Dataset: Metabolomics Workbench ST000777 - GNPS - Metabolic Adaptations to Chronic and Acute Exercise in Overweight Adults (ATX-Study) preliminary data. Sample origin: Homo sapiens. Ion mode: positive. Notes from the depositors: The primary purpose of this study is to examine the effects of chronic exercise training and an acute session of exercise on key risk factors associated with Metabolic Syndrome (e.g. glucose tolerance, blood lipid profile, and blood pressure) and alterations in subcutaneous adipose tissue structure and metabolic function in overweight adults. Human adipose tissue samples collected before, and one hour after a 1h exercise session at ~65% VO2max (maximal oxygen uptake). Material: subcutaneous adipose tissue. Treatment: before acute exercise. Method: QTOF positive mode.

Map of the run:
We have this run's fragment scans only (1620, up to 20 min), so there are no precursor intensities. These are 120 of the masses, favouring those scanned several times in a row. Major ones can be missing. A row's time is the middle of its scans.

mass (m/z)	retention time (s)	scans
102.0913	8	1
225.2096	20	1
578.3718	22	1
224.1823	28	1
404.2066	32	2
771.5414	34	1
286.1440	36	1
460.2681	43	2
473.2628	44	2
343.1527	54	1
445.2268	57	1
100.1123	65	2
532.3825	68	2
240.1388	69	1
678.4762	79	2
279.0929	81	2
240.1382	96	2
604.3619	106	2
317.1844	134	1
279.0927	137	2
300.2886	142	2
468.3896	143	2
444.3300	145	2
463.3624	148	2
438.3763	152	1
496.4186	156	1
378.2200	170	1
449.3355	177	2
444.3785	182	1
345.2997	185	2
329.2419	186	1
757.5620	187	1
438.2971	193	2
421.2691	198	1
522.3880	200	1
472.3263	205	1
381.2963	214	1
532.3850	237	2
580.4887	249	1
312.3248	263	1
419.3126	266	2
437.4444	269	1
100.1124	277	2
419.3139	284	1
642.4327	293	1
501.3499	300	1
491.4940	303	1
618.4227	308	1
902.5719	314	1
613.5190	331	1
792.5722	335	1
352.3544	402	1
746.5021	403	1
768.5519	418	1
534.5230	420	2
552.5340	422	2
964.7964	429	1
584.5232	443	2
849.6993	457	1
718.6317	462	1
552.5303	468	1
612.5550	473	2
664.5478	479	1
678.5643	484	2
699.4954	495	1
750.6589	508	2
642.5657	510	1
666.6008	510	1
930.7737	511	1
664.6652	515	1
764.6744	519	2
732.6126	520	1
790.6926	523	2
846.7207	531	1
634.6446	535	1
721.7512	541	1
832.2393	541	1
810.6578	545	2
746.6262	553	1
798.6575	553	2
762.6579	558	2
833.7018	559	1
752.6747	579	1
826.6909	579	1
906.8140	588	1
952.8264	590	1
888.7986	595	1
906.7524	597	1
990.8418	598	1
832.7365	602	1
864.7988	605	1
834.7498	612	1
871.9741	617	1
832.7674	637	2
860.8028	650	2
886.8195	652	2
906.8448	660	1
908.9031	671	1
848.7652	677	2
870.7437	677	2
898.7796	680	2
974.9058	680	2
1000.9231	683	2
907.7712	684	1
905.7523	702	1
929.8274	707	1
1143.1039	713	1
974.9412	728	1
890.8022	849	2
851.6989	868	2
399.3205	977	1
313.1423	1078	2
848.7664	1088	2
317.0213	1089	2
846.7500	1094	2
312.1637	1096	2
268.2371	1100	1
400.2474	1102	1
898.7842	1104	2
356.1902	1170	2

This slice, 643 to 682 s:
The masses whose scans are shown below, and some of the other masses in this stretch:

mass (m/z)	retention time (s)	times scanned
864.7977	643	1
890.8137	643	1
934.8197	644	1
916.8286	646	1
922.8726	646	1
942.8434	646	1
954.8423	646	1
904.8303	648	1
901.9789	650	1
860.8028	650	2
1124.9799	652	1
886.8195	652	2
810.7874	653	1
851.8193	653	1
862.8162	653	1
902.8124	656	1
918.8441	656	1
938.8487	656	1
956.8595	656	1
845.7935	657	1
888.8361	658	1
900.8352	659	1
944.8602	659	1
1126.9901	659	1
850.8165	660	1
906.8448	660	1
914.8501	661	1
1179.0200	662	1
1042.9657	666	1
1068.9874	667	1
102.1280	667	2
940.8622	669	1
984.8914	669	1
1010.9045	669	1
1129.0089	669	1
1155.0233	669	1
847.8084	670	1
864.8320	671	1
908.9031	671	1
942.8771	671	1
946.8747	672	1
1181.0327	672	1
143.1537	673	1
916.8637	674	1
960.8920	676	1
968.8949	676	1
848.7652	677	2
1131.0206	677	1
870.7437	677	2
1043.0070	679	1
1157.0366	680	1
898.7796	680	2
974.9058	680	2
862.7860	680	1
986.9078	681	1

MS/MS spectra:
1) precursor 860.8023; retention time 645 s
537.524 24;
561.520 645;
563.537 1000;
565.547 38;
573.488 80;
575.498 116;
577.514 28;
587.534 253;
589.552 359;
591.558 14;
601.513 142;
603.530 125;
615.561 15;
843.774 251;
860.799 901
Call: No confident formula. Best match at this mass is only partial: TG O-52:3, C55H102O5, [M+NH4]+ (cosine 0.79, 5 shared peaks).

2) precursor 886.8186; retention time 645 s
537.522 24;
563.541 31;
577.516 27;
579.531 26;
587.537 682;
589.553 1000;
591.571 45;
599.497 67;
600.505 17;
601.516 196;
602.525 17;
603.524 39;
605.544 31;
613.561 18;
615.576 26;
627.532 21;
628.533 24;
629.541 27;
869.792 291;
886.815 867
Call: Precursor loses NH3 to 869.792. No confident formula. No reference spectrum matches. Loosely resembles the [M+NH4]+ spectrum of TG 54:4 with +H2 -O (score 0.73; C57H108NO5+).

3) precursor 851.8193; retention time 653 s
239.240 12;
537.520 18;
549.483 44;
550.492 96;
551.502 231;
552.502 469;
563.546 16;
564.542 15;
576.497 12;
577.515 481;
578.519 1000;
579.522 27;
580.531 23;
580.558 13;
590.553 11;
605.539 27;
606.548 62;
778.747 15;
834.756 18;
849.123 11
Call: Tentative composition C54H108NO5+. The selected precursor is its M+1 isotope peak.

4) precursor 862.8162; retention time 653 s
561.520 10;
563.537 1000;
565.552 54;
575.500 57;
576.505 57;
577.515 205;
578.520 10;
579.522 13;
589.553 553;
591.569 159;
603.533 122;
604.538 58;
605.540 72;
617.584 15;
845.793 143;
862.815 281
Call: [M+NH4]+ of TG O-52:2, C55H104O5; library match, given at the level the spectrum supports. Class: ether triacylglycerol.
Fragment ions:
- 563.537 = C37H71O3+
- 577.515 = C37H69O4+
- 589.553 = C39H73O3+
- 591.569 = C39H75O3+
- 845.793 = C55H105O5+ (loss of NH3)
- 862.815 = precursor

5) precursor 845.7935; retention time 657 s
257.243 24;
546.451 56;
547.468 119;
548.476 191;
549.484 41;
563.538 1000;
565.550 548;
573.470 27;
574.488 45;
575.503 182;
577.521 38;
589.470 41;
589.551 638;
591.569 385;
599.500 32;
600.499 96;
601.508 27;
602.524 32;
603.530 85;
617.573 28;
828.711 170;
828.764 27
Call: Elutes with scan 4, and the two masses fit one molecule, C55H104O5, as [M+NH4]+ there and [M+H]+ here. That would make the ion C55H105O5+.

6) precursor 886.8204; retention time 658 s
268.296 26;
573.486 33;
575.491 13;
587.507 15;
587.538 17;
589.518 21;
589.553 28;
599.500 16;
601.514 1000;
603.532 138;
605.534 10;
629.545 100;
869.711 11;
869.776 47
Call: Composition C57H108NO5+; not identified further. This scan alone may not settle the call.

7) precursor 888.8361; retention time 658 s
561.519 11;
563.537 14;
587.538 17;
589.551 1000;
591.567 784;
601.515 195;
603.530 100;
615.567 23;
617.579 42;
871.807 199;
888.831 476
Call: Tentative composition C57H110NO5+. This ion alone may not settle the call.

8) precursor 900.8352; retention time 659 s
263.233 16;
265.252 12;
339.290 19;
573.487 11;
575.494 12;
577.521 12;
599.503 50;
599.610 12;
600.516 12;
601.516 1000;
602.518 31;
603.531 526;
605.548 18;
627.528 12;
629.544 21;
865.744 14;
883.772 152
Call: Tentative composition C58H110NO5+. This ion alone may not settle the call. Estimated probability 0.80.
Fragment ions:
- 601.516 = C39H69O4+

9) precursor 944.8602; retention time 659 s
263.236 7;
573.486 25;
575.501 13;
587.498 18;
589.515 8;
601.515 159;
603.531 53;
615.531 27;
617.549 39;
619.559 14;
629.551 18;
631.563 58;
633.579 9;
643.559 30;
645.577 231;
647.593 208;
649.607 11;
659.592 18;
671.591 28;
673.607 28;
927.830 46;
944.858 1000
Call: Composition C60H114NO6+; not identified further. Estimated probability 0.99. Likely class: Glycerolipids.
Fragment ions:
- 573.486 = C37H65O4+
- 575.501 = C37H67O4+
- 601.515 = C39H69O4+
- 603.531 = C39H71O4+
- 615.531 = C40H71O4+
- 617.549 = C40H73O4+
- 629.551 = C41H73O4+
- 631.563 = C41H75O4+
- 633.579 = C41H77O4+
- 647.593 = C42H79O4+
- 944.858 = precursor

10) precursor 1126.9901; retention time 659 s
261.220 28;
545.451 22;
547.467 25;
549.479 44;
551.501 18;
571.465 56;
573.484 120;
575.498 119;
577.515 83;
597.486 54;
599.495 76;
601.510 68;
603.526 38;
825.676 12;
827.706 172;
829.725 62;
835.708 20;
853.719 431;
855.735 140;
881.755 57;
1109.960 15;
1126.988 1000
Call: Tentative composition C71H132NO8+.

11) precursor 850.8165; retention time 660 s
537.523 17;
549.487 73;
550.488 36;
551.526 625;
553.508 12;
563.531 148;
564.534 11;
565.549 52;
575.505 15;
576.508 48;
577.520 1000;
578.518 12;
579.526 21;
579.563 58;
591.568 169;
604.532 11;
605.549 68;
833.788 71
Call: Tentative composition C54H108NO5+. This scan alone may not settle the call.

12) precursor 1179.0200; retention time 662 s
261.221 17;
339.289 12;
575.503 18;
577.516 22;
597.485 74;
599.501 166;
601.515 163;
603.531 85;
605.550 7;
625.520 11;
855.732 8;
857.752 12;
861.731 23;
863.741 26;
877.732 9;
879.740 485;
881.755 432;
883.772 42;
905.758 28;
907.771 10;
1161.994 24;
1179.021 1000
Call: Tentative composition C75H136NO8+. Estimated probability 0.66.
Fragment ions:
- 861.731 = C57H97O5+
- 879.740 = C57H99O6+
- 881.755 = C57H101O6+
- 883.772 = C57H103O6+
- 905.758 = C59H101O6+
- 1161.994 = C75H133O8+ (loss of NH3)
- 1179.021 = precursor
Structure candidates for C75H132O8 [M+NH4]+, most likely first:
- CCC=CCC=CCC=CCCCCCCCC(=O)OC(COC(=O)CCCCCCCC=CCC=CCCCCC)COC(=O)CCCCCC(CCCCCCCCCCC)OC(=O)CCCCCCCC=CCCCCCCCC (in silico) (11%)
- other (89%)

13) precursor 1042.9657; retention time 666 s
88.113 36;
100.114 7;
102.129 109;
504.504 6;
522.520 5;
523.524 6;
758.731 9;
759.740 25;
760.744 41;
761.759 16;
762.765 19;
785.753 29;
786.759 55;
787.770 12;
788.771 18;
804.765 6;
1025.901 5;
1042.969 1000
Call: Tentative composition C67H128NO6+. This scan alone may not settle the call.

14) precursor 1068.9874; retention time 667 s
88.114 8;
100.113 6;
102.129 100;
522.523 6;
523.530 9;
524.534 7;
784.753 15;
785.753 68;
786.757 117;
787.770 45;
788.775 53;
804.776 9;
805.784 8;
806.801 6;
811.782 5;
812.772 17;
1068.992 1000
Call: Tentative composition C69H130NO6+.

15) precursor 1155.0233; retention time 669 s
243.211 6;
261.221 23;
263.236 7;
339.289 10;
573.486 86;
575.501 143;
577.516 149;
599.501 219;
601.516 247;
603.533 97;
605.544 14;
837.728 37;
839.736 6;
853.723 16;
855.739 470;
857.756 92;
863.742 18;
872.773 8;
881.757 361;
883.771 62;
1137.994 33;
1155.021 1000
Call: C73H136NO8+; most likely C73H132O8 as [M+NH4]+. No structure assigned. Estimated probability 0.99. Likely class: Glycerolipids.
Fragment ions:
- 261.221 = C18H29O+
- 837.728 = C55H97O5+
- 855.739 = C55H99O6+
- 857.756 = C55H101O6+
- 881.757 = C57H101O6+
- 883.771 = C57H103O6+
- 1137.994 = C73H133O8+ (loss of NH3)
- 1155.021 = precursor
Structure candidates for C73H132O8 [M+NH4]+, most likely first:
- CCCCCC=CCC=CCCCCCCCC(=O)OCC(COC(=O)CCCCCCCC=CCC=CCCCCC)OC(=O)CCCCCCCC(CCCCCCCCC)OC(=O)CCCCCCCCCCCCCCC (22%)
- CCCCCC=CCC=CCCCCCCCC(=O)OCC(COC(=O)CCCCCCCC=CCC=CCCCCC)OC(=O)CCCCCC(CCCCCCCCCCC)OC(=O)CCCCCCCCCCCCCCC (18%)
- CCCCCC=CCC=CCCCCCCCC(=O)OCC(COC(=O)CCCCCCCC=CCC=CCCCCC)OC(=O)CCCC(CCCCCCCCCCCCC)OC(=O)CCCCCCCCCCCCCCC (13%)
- other (47%)

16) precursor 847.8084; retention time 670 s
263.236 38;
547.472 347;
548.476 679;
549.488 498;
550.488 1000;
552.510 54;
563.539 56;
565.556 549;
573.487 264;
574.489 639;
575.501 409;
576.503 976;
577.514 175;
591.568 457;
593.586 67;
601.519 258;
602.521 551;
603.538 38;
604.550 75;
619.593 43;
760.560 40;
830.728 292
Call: Composition C55H107O5+; not identified further. This ion alone may not settle the call.

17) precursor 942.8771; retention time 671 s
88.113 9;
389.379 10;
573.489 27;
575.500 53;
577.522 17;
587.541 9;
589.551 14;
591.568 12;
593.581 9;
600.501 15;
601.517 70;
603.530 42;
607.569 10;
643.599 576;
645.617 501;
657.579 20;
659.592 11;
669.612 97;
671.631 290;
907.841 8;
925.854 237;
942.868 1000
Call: Precursor loses NH3 to 925.854. No confident formula. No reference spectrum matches. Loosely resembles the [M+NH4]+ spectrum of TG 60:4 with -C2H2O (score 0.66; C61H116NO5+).

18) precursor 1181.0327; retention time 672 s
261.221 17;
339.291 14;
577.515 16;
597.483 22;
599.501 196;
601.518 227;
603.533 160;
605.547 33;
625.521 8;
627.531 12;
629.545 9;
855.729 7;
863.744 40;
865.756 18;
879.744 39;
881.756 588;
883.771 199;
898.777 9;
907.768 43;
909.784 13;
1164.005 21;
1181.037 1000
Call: Tentative composition C75H138NO8+. Estimated probability 0.65.
Fragment ions:
- 863.744 = C57H99O5+
- 879.744 = C57H99O6+
- 881.756 = C57H101O6+
- 883.771 = C57H103O6+
- 1181.037 = precursor

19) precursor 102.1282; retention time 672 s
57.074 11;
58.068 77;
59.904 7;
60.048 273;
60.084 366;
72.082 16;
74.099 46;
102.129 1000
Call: Tentative composition C6H16N+.

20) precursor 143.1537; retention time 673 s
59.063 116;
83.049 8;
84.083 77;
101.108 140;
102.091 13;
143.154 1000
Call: C8H19N2+; most likely C8H18N2 as [M+H]+. No structure assigned.

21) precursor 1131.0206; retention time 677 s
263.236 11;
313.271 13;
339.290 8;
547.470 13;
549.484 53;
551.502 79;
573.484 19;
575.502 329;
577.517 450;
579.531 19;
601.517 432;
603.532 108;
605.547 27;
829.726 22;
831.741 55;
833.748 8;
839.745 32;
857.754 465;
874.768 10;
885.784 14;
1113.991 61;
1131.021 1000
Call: C71H136NO8+; most likely C71H132O8 as [M+NH4]+. No structure assigned.

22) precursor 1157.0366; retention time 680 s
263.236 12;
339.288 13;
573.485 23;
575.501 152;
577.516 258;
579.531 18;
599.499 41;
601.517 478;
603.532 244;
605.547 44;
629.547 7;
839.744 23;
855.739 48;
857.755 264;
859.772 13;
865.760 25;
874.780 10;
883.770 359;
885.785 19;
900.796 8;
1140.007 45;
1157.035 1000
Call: C73H138NO8+; most likely C73H134O8 as [M+NH4]+. No structure assigned.

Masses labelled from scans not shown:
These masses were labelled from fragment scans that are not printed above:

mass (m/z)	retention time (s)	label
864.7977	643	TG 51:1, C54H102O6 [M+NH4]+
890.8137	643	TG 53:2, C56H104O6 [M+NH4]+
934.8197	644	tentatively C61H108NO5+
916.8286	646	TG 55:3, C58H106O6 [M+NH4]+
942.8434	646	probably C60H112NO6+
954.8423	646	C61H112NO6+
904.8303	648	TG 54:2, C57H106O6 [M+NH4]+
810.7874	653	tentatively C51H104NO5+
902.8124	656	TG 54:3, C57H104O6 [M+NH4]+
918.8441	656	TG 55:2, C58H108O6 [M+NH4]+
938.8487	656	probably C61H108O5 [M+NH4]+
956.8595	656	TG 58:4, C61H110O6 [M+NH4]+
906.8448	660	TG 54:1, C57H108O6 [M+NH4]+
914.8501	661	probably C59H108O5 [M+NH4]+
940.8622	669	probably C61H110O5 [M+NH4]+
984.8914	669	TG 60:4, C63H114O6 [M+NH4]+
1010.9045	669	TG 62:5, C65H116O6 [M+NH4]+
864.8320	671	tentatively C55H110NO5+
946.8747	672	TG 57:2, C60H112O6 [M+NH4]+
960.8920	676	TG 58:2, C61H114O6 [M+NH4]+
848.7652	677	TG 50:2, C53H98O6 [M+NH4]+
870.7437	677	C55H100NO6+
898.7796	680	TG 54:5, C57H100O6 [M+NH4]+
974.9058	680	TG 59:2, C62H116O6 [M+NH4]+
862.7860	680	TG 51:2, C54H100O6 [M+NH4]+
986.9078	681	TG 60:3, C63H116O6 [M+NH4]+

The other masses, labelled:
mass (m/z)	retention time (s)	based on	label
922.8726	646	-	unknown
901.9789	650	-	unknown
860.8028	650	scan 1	unknown
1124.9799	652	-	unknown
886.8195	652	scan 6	probably C57H108NO5+
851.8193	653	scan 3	perhaps an isotope peak of C54H108NO5+
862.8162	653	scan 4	putatively TG O-52:2, C55H104O5 [M+NH4]+
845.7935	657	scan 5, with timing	probably [M+H]+ of the molecule that gives 862.8162 (putatively TG O-52:2)
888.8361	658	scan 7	tentatively C57H110NO5+
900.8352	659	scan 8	tentatively C58H110NO5+
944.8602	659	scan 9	C60H114NO6+
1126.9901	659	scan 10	tentatively C71H132NO8+
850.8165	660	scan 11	tentatively C54H108NO5+
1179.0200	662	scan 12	tentatively C75H136NO8+
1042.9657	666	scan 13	tentatively C67H128NO6+
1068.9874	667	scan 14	tentatively C69H130NO6+
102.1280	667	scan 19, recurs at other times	tentatively C6H16N+ (perhaps background, or a peak's tail)
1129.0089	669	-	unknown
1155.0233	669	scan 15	probably C73H132O8 [M+NH4]+
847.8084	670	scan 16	probably C55H107O5+
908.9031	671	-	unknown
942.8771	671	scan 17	unknown
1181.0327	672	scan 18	tentatively C75H138NO8+
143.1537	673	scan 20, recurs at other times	probably C8H18N2 [M+H]+ (perhaps background, or a peak's tail)
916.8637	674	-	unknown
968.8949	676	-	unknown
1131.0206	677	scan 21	probably C71H132O8 [M+NH4]+
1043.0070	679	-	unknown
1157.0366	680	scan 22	probably C73H134O8 [M+NH4]+

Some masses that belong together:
- At 653 s, 2 masses probably come from one molecule, putatively TG O-52:2 (C55H104O5): 862.8162 [M+NH4]+ and 845.7935 [M+H]+.